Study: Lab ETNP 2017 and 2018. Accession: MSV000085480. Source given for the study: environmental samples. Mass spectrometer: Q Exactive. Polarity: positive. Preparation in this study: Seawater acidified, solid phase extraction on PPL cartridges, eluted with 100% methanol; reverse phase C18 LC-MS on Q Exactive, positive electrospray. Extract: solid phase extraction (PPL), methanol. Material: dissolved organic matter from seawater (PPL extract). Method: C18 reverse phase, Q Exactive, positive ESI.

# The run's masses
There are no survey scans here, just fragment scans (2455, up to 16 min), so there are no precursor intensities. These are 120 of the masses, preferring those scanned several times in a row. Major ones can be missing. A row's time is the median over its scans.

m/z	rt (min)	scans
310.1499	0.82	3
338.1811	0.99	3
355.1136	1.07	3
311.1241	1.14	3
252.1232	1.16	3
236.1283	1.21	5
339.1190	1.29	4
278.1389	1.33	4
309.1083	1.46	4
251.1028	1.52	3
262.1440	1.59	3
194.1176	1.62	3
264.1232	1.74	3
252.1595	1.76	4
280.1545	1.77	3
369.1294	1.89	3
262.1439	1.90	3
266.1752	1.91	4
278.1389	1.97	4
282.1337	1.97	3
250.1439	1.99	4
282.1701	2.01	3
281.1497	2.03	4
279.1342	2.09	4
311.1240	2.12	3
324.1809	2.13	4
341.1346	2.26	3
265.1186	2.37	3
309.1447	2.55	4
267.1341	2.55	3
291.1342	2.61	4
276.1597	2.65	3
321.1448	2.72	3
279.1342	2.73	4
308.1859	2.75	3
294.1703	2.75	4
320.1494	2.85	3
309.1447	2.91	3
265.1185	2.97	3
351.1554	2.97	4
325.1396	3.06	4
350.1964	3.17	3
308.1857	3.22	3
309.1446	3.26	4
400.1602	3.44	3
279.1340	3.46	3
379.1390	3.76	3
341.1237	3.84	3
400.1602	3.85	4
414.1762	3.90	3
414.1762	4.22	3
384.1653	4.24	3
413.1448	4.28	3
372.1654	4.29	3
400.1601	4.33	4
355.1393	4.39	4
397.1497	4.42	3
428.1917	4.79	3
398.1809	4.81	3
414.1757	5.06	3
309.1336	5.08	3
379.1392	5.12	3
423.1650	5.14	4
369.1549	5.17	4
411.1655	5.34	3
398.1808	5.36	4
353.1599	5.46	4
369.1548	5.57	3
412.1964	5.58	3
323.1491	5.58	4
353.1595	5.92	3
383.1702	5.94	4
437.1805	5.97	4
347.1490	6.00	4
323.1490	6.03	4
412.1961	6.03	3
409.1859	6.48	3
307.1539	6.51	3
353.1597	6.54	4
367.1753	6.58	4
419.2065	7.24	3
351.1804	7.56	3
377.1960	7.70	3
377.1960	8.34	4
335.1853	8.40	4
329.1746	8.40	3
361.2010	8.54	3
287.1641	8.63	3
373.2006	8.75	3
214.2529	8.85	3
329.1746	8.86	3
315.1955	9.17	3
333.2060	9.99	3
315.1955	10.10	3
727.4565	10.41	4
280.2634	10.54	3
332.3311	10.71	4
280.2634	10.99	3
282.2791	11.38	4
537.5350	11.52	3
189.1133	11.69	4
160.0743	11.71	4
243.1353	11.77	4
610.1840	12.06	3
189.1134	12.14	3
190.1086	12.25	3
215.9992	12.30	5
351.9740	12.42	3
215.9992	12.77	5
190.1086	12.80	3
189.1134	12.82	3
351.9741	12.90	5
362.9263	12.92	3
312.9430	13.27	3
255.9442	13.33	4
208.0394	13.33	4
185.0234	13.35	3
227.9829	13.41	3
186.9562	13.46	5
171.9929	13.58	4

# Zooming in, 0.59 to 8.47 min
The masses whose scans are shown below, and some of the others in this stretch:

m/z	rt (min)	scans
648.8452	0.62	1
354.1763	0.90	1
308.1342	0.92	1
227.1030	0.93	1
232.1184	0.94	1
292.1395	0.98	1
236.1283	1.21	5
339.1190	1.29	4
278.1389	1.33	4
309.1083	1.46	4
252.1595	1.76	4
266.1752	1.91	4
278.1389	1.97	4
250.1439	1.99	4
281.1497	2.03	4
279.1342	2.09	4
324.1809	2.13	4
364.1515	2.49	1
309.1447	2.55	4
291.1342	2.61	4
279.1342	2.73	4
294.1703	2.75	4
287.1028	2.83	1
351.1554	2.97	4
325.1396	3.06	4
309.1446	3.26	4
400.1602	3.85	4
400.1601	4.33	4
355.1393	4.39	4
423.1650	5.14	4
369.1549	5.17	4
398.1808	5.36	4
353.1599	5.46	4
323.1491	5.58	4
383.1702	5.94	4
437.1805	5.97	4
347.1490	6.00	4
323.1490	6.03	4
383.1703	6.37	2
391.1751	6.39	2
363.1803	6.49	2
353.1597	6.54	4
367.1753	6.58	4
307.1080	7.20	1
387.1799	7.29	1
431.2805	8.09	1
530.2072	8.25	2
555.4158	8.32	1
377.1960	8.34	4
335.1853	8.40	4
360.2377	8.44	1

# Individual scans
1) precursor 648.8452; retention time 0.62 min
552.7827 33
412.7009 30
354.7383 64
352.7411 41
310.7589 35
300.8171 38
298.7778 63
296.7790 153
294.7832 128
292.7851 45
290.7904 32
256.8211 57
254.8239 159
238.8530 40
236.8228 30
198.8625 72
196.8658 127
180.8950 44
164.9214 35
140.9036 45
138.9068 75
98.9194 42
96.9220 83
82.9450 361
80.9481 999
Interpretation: Likely inorganic or metal-containing ion.

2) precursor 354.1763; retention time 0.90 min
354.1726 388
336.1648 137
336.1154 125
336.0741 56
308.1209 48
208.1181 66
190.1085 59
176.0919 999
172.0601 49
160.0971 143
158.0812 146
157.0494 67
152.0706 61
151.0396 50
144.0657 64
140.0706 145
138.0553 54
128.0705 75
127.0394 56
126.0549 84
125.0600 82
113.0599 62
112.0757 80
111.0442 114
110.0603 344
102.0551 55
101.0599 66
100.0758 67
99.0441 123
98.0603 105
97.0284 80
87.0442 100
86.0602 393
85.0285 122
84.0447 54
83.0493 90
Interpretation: The ion is C14H28NO9+. Likely class: Organooxygen compounds.
Peak formulas, by exact mass:
83.0493: C5H7O+
84.0447: C4H6NO+
85.0285: C4H5O2+
86.0602: C4H8NO+
87.0442: C4H7O2+
97.0284: C5H5O2+
98.0603: C5H8NO+
99.0441: C5H7O2+
100.0758: C5H10NO+
101.0599: C5H9O2+
102.0551: C4H8NO2+
110.0603: C6H8NO+
111.0442: C6H7O2+
112.0757: C6H10NO+
113.0599: C6H9O2+
125.0600: C7H9O2+
126.0549: C6H8NO2+
127.0394: C6H7O3+
128.0705: C6H10NO2+
138.0553: C7H8NO2+
140.0706: C7H10NO2+
144.0657: C6H10NO3+
151.0396: C8H7O3+
152.0706: C8H10NO2+
157.0494: C7H9O4+
158.0812: C7H12NO3+
160.0971: C7H14NO3+
172.0601: C7H10NO4+
176.0919: C7H14NO4+
190.1085: C8H16NO4+
208.1181: C8H18NO5+
336.1648: C14H26NO8+ (H2O lost)
354.1726: C14H28NO9+ precursor

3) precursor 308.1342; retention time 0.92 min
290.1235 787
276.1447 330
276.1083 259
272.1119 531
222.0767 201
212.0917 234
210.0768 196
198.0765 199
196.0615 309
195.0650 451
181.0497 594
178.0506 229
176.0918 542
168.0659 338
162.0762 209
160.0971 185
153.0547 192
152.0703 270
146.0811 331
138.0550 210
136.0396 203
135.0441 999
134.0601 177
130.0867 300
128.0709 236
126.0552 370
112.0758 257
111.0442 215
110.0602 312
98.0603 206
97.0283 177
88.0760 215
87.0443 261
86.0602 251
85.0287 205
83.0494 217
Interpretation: C12H22NO8+; most likely C12H21NO8 as [M+H]+. No structure assigned.
Peak formulas, by exact mass:
83.0494: C5H7O+
85.0287: C4H5O2+
86.0602: C4H8NO+
87.0443: C4H7O2+
88.0760: C4H10NO+
97.0283: C5H5O2+
98.0603: C5H8NO+
110.0602: C6H8NO+
111.0442: C6H7O2+
112.0758: C6H10NO+
126.0552: C6H8NO2+
128.0709: C6H10NO2+
130.0867: C6H12NO2+
134.0601: C8H8NO+
135.0441: C8H7O2+
136.0396: C7H6NO2+
138.0550: C7H8NO2+
146.0811: C6H12NO3+
152.0703: C8H10NO2+
153.0547: C8H9O3+
160.0971: C7H14NO3+
162.0762: C6H12NO4+
168.0659: C8H10NO3+
176.0918: C7H14NO4+
178.0506: C9H8NO3+
181.0497: C9H9O4+
195.0650: C10H11O4+
196.0615: C9H10NO4+
198.0765: C9H12NO4+
210.0768: C10H12NO4+
212.0917: C10H14NO4+
222.0767: C11H12NO4+
276.1083: C11H18NO7+ (CH4O lost)
290.1235: C12H20NO7+ (H2O lost)

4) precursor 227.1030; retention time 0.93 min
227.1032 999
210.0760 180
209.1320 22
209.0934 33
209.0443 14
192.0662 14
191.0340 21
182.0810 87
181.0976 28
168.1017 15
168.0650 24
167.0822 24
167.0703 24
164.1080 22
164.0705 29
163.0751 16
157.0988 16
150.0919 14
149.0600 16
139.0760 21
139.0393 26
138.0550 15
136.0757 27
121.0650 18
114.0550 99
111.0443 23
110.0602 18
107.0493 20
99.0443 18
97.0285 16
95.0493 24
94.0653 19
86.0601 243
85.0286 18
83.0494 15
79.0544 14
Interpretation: The ion is C10H15N2O4+. Likely class: Carboxylic acids and derivatives.
Peak formulas, by exact mass:
79.0544: C6H7+
83.0494: C5H7O+
85.0286: C4H5O2+
86.0601: C4H8NO+
94.0653: C6H8N+
95.0493: C6H7O+
97.0285: C5H5O2+
99.0443: C5H7O2+
107.0493: C7H7O+
110.0602: C6H8NO+
111.0443: C6H7O2+
114.0550: C5H8NO2+
121.0650: C8H9O+
136.0757: C8H10NO+ (C2H5NO3 lost)
138.0550: C7H8NO2+ (C3H7NO2 lost)
139.0393: C7H7O3+ (C3H8N2O lost)
139.0760: C8H11O2+ (C2H4N2O2 lost)
149.0600: C9H9O2+ (CH6N2O2 lost)
150.0919: C9H12NO+ (CH3NO3 lost)
164.0705: C9H10NO2+ (CH5NO2 lost)
167.0703: C9H11O3+ (CH4N2O lost)
167.0822: C8H11N2O2+ (C2H4O2 lost)
168.0650: C8H10NO3+ (C2H5NO lost)
168.1017: C9H14NO2+ (CHNO2 lost)
181.0976: C9H13N2O2+ (CH2O2 lost)
182.0810: C9H12NO3+ (CH3NO lost)
192.0662: C10H10NO3+ (H2O + NH3 lost)
210.0760: C10H12NO4+ (NH3 lost)
227.1032: C10H15N2O4+ precursor

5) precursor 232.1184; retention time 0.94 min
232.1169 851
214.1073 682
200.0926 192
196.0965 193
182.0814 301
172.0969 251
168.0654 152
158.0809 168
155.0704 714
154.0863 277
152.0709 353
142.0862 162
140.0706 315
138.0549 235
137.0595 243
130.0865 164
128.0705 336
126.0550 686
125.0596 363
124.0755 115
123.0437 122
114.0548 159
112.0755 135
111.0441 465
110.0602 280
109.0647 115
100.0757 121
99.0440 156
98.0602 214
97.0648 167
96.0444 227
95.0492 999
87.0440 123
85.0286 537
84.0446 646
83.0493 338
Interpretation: The ion is C10H18NO5+.
Peak formulas, by exact mass:
83.0493: C5H7O+
84.0446: C4H6NO+
85.0286: C4H5O2+
87.0440: C4H7O2+
95.0492: C6H7O+
96.0444: C5H6NO+
97.0648: C6H9O+
98.0602: C5H8NO+
99.0440: C5H7O2+
100.0757: C5H10NO+
109.0647: C7H9O+
110.0602: C6H8NO+
111.0441: C6H7O2+
112.0755: C6H10NO+
114.0548: C5H8NO2+
123.0437: C7H7O2+
124.0755: C7H10NO+
125.0596: C7H9O2+
126.0550: C6H8NO2+
128.0705: C6H10NO2+
130.0865: C6H12NO2+
137.0595: C8H9O2+
138.0549: C7H8NO2+
140.0706: C7H10NO2+ (C3H8O3 lost)
142.0862: C7H12NO2+ (C3H6O3 lost)
152.0709: C8H10NO2+
154.0863: C8H12NO2+ (C2H6O3 lost)
155.0704: C8H11O3+ (C2H7NO2 lost)
158.0809: C7H12NO3+ (C3H6O2 lost)
168.0654: C8H10NO3+
172.0969: C8H14NO3+ (C2H4O2 lost)
182.0814: C9H12NO3+
196.0965: C10H14NO3+ (2 H2O lost)
200.0926: C9H14NO4+ (CH4O lost)
214.1073: C10H16NO4+ (H2O lost)
232.1169: C10H18NO5+ precursor

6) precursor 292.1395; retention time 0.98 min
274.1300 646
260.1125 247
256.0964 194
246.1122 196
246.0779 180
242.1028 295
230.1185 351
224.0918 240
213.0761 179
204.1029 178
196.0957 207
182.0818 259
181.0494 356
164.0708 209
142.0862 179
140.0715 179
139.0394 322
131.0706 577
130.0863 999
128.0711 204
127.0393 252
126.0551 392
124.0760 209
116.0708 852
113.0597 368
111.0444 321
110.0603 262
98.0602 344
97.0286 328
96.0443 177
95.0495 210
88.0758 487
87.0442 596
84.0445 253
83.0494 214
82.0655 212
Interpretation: The ion is C12H22NO7+.
Peak formulas, by exact mass:
82.0655: C5H8N+
83.0494: C5H7O+
84.0445: C4H6NO+
87.0442: C4H7O2+
88.0758: C4H10NO+
95.0495: C6H7O+
96.0443: C5H6NO+
97.0286: C5H5O2+
98.0602: C5H8NO+
110.0603: C6H8NO+
111.0444: C6H7O2+
113.0597: C6H9O2+
116.0708: C5H10NO2+
124.0760: C7H10NO+
126.0551: C6H8NO2+
127.0393: C6H7O3+
128.0711: C6H10NO2+
130.0863: C6H12NO2+
131.0706: C6H11O3+
139.0394: C7H7O3+
140.0715: C7H10NO2+
142.0862: C7H12NO2+
164.0708: C9H10NO2+
181.0494: C9H9O4+
182.0818: C9H12NO3+
213.0761: C10H13O5+
224.0918: C11H14NO4+
242.1028: C11H16NO5+
260.1125: C11H18NO6+ (CH4O lost)

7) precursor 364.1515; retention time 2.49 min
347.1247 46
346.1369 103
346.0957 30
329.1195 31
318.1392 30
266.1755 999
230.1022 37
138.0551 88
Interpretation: Neutral losses: H3PO4 to 266.1755. Low-mass fragments fit 138.0551 C7H8NO2+. No formula scored well. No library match.

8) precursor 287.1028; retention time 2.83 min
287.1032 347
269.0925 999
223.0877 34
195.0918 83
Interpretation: The ion is C15H15N2O4+.
Peak formulas, by exact mass:
195.0918: C13H11N2+ (C2H4O4 lost)
269.0925: C15H13N2O3+ (H2O lost)
287.1032: C15H15N2O4+ precursor

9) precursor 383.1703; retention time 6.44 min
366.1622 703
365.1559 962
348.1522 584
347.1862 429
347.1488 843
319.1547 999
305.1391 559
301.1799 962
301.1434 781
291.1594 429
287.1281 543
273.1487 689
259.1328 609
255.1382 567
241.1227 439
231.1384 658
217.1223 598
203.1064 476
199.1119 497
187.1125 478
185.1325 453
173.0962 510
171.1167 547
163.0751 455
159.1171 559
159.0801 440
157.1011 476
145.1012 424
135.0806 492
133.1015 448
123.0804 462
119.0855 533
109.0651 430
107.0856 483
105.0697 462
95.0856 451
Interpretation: C19H27O8+; most likely C19H26O8 as [M+H]+. No structure assigned.
Peak formulas, by exact mass:
95.0856: C7H11+
105.0697: C8H9+
107.0856: C8H11+
109.0651: C7H9O+
119.0855: C9H11+
123.0804: C8H11O+
133.1015: C10H13+
135.0806: C9H11O+
145.1012: C11H13+
157.1011: C12H13+
159.0801: C11H11O+
159.1171: C12H15+
163.0751: C10H11O2+
171.1167: C13H15+
173.0962: C12H13O+
185.1325: C14H17+
187.1125: C13H15O+
199.1119: C14H15O+
203.1064: C13H15O2+
217.1223: C14H17O2+
231.1384: C15H19O2+
241.1227: C16H17O2+
255.1382: C17H19O2+
259.1328: C16H19O3+
273.1487: C17H21O3+
287.1281: C17H19O4+
291.1594: C17H23O4+ (C2H4O4 lost)
301.1434: C18H21O4+
305.1391: C17H21O5+ (C2H6O3 lost)
319.1547: C18H23O5+ (CH2O2 + H2O lost)
347.1488: C19H23O6+ (2 H2O lost)

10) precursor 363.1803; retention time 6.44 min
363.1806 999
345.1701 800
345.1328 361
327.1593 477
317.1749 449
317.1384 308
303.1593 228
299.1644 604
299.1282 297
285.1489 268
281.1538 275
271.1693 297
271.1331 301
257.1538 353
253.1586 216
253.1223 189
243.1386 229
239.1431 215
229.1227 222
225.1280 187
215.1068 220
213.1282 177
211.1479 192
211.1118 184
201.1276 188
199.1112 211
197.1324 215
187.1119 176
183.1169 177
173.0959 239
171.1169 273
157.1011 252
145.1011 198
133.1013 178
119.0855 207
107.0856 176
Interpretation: The ion is C20H27O6+.
Peak formulas, by exact mass:
107.0856: C8H11+
119.0855: C9H11+
133.1013: C10H13+
145.1011: C11H13+
157.1011: C12H13+
171.1169: C13H15+
173.0959: C12H13O+
183.1169: C14H15+
187.1119: C13H15O+
197.1324: C15H17+
199.1112: C14H15O+
201.1276: C14H17O+
211.1118: C15H15O+
211.1479: C16H19+
213.1282: C15H17O+
215.1068: C14H15O2+
225.1280: C16H17O+
229.1227: C15H17O2+
239.1431: C17H19O+
243.1386: C16H19O2+
253.1223: C17H17O2+
253.1586: C18H21O+
257.1538: C17H21O2+
271.1331: C17H19O3+ (C3H8O3 lost)
271.1693: C18H23O2+ (C2H4O4 lost)
281.1538: C19H21O2+
285.1489: C18H21O3+ (C2H6O3 lost)
299.1282: C18H19O4+
299.1644: C19H23O3+ (CH2O2 + H2O lost)
303.1593: C18H23O4+ (C2H4O2 lost)
317.1384: C18H21O5+ (C2H6O lost)
317.1749: C19H25O4+ (CH2O2 lost)
327.1593: C20H23O4+ (2 H2O lost)
345.1701: C20H25O5+ (H2O lost)
363.1806: C20H27O6+ precursor

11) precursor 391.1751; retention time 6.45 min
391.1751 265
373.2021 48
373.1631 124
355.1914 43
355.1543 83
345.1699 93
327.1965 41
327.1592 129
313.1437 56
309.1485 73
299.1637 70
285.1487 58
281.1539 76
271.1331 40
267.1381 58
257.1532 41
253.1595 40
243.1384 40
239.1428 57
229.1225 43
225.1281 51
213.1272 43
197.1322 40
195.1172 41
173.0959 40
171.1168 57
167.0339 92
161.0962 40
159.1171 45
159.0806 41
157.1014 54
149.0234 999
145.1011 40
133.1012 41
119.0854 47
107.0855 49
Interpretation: The ion is C21H27O7+.
Peak formulas, by exact mass:
107.0855: C8H11+
119.0854: C9H11+
133.1012: C10H13+
149.0234: C8H5O3+
157.1014: C12H13+
159.0806: C11H11O+
159.1171: C12H15+
161.0962: C11H13O+
167.0339: C8H7O4+
171.1168: C13H15+
195.1172: C15H15+
213.1272: C15H17O+
225.1281: C16H17O+
229.1225: C15H17O2+
239.1428: C17H19O+
243.1384: C16H19O2+
253.1595: C18H21O+
257.1532: C17H21O2+
267.1381: C18H19O2+
271.1331: C17H19O3+
281.1539: C19H21O2+
285.1487: C18H21O3+
299.1637: C19H23O3+ (C2H4O4 lost)
309.1485: C20H21O3+
313.1437: C19H21O4+ (C2H6O3 lost)
327.1592: C20H23O4+ (CH2O2 + H2O lost)
345.1699: C20H25O5+ (CH2O2 lost)
355.1543: C21H23O5+ (2 H2O lost)
391.1751: C21H27O7+ precursor

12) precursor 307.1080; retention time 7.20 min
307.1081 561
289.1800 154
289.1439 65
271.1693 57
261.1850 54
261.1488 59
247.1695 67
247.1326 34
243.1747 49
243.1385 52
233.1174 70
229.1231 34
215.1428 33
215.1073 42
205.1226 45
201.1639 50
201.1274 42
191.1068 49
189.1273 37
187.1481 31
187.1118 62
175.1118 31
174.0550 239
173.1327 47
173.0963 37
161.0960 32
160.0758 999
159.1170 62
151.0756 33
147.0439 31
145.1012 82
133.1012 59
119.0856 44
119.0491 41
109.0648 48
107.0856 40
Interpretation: C18H15N2O3+; most likely C18H14N2O3 as [M+H]+. No structure assigned.
Peak formulas, by exact mass:
109.0648: C7H9O+
119.0491: C8H7O+
160.0758: C10H10NO+
174.0550: C10H8NO2+
307.1081: C18H15N2O3+ precursor
Chance of each structure for C18H14N2O3 [M+H]+:
2-[2-(3-oxo-1H-isoindol-2-yl)ethyl]isoindole-1,3-dione, O=C1c2ccccc2CN1CCN1C(=O)c2ccccc2C1=O: 0.12
O=C1c2ccccc2C(=O)N1CCc1c[nH]c2ccc(O)cc12: 0.07
none of these: 0.81

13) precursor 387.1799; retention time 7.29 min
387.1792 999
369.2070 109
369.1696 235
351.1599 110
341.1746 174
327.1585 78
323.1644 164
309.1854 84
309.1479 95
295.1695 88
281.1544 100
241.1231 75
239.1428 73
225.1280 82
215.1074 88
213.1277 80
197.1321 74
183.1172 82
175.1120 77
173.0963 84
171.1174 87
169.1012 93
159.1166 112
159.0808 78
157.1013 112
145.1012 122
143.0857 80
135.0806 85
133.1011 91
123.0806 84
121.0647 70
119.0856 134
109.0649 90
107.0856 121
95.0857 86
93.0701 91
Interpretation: The ion is C22H27O6+.
Peak formulas, by exact mass:
93.0701: C7H9+
95.0857: C7H11+
107.0856: C8H11+
109.0649: C7H9O+
119.0856: C9H11+
121.0647: C8H9O+
123.0806: C8H11O+
133.1011: C10H13+
135.0806: C9H11O+
143.0857: C11H11+
145.1012: C11H13+
157.1013: C12H13+
159.0808: C11H11O+
159.1166: C12H15+
169.1012: C13H13+
171.1174: C13H15+
173.0963: C12H13O+
175.1120: C12H15O+
183.1172: C14H15+
197.1321: C15H17+
213.1277: C15H17O+
215.1074: C14H15O2+
225.1280: C16H17O+
239.1428: C17H19O+
241.1231: C16H17O2+
281.1544: C19H21O2+
295.1695: C20H23O2+ (C2H4O4 lost)
309.1479: C20H21O3+ (C2H6O3 lost)
309.1854: C21H25O2+ (CH2O4 lost)
323.1644: C21H23O3+ (CH2O2 + H2O lost)
327.1585: C20H23O4+ (C2H4O2 lost)
341.1746: C21H25O4+ (CH2O2 lost)
351.1599: C22H23O4+ (2 H2O lost)
369.1696: C22H25O5+ (H2O lost)
387.1792: C22H27O6+ precursor

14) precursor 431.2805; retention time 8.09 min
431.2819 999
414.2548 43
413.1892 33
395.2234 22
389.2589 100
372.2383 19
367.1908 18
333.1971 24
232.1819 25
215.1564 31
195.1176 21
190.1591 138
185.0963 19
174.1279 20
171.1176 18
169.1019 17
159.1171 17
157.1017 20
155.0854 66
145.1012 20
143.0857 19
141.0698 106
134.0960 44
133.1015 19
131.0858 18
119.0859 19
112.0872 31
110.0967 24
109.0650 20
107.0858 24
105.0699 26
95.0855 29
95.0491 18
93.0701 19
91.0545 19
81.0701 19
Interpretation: C27H35N4O+; most likely C27H34N4O as [M+H]+. No structure assigned. Likely class: Naphthalenes.
Peak formulas, by exact mass:
81.0701: C6H9+
91.0545: C7H7+
93.0701: C7H9+
95.0491: C6H7O+
95.0855: C7H11+
105.0699: C8H9+
107.0858: C8H11+
109.0650: C7H9O+
110.0967: C7H12N+
112.0872: C5H10N3+
119.0859: C9H11+
131.0858: C10H11+
133.1015: C10H13+
134.0960: C9H12N+
141.0698: C11H9+
143.0857: C11H11+
145.1012: C11H13+
155.0854: C12H11+
157.1017: C12H13+
159.1171: C12H15+
169.1019: C13H13+
171.1176: C13H15+
174.1279: C12H16N+
185.0963: C13H13O+
190.1591: C13H20N+
195.1176: C15H15+
232.1819: C14H22N3+
333.1971: C22H25N2O+ (C5H10N2 lost)
389.2589: C26H33N2O+ (CH2N2 lost)
414.2548: C27H32N3O+ (NH3 lost)
431.2819: C27H35N4O+ precursor

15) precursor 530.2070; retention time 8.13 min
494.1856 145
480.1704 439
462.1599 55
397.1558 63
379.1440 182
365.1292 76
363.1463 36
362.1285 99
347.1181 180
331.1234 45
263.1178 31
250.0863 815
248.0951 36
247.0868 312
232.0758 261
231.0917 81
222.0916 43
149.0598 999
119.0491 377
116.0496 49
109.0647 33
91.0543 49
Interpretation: C33H28N3O4+; most likely C33H27N3O4 as [M+H]+. No structure assigned.
Peak formulas, by exact mass:
91.0543: C7H7+
116.0496: C8H6N+
119.0491: C8H7O+
149.0598: C9H9O2+
222.0916: C15H12NO+
231.0917: C16H11N2+
232.0758: C16H10NO+
247.0868: C16H11N2O+
250.0863: C16H12NO2+
331.1234: C24H15N2+
347.1181: C24H15N2O+
362.1285: C24H16N3O+
365.1292: C24H17N2O2+
379.1440: C25H19N2O2+
397.1558: C25H21N2O3+
462.1599: C32H20N3O+
480.1704: C32H22N3O2+
494.1856: C33H24N3O2+ (2 H2O lost)

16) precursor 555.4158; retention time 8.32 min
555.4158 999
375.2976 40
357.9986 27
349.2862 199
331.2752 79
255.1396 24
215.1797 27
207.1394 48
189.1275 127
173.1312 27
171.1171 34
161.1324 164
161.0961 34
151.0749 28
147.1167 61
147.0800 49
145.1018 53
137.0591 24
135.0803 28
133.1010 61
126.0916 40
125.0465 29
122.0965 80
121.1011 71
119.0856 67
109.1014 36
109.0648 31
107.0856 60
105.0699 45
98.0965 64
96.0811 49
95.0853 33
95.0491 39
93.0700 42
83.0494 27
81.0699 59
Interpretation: C34H55N2O4+; most likely C34H54N2O4 as [M+H]+. No structure assigned.
Peak formulas, by exact mass:
81.0699: C6H9+
83.0494: C5H7O+
93.0700: C7H9+
95.0491: C6H7O+
95.0853: C7H11+
96.0811: C6H10N+
98.0965: C6H12N+
105.0699: C8H9+
107.0856: C8H11+
109.0648: C7H9O+
109.1014: C8H13+
119.0856: C9H11+
121.1011: C9H13+
122.0965: C8H12N+
125.0465: C6H7NO2+•
126.0916: C7H12NO+
133.1010: C10H13+
135.0803: C9H11O+
137.0591: C8H9O2+
145.1018: C11H13+
147.0800: C10H11O+
147.1167: C11H15+
151.0749: C9H11O2+
161.0961: C11H13O+
161.1324: C12H17+
171.1171: C13H15+
189.1275: C13H17O+
215.1797: C16H23+
331.2752: C21H35N2O+
349.2862: C21H37N2O2+
555.4158: C34H55N2O4+ precursor

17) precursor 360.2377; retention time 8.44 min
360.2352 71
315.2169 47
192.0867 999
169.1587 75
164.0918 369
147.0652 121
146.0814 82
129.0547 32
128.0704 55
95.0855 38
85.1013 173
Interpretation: C18H34NO6+; most likely C18H33NO6 as [M+H]+. No structure assigned.
Peak formulas, by exact mass:
85.1013: C6H13+
128.0704: C6H10NO2+
146.0814: C6H12NO3+
147.0652: C6H11O4+
164.0918: C6H14NO4+
169.1587: C11H21O+
192.0867: C7H14NO5+
315.2169: C17H31O5+ (CH3NO lost)
360.2352: C18H34NO6+ precursor

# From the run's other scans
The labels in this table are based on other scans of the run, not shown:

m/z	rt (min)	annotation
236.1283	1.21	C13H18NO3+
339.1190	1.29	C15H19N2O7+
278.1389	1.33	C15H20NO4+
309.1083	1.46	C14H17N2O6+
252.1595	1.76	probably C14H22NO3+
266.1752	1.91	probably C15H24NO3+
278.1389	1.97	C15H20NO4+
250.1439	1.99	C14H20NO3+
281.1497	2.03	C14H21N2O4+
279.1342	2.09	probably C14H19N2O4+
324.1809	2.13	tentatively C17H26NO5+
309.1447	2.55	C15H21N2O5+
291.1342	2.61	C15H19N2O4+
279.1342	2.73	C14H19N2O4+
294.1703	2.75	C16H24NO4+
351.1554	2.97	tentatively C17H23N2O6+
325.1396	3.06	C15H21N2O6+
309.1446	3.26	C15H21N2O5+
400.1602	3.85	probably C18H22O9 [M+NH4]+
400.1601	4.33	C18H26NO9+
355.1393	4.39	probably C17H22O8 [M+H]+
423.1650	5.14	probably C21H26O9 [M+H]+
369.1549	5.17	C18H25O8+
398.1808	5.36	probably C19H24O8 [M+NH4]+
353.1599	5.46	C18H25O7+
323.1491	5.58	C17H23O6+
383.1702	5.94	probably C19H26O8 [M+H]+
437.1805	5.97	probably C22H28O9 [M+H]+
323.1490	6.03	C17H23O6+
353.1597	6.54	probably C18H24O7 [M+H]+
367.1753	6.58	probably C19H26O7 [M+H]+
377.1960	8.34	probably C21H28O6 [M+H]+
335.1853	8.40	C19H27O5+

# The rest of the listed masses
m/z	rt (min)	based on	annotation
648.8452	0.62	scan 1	probably an inorganic or metal-containing ion
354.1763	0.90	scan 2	C14H28NO9+
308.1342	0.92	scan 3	probably C12H21NO8 [M+H]+
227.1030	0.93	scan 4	C10H15N2O4+
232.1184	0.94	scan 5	C10H18NO5+
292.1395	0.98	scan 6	C12H22NO7+
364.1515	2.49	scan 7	unlabelled
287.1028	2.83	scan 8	C15H15N2O4+
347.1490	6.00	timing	probably [M+H-2H2O]+ of the molecule that gives 383.1702 (C19H26O8)
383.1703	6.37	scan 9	probably C19H26O8 [M+H]+
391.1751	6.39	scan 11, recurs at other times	C21H27O7+ (perhaps background, or a peak's tail)
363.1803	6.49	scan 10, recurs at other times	C20H27O6+ (perhaps background, or a peak's tail)
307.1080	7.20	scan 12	probably C18H14N2O3 [M+H]+
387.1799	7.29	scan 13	C22H27O6+
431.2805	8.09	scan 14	probably C27H34N4O [M+H]+
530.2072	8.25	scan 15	probably C33H27N3O4 [M+H]+
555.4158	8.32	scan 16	probably C34H54N2O4 [M+H]+
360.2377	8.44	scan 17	probably C18H33NO6 [M+H]+

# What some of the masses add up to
- At 5.94 min, 2 masses probably come from one molecule, C19H26O8: 383.1702 [M+H]+ and 347.1490 [M+H-2H2O]+.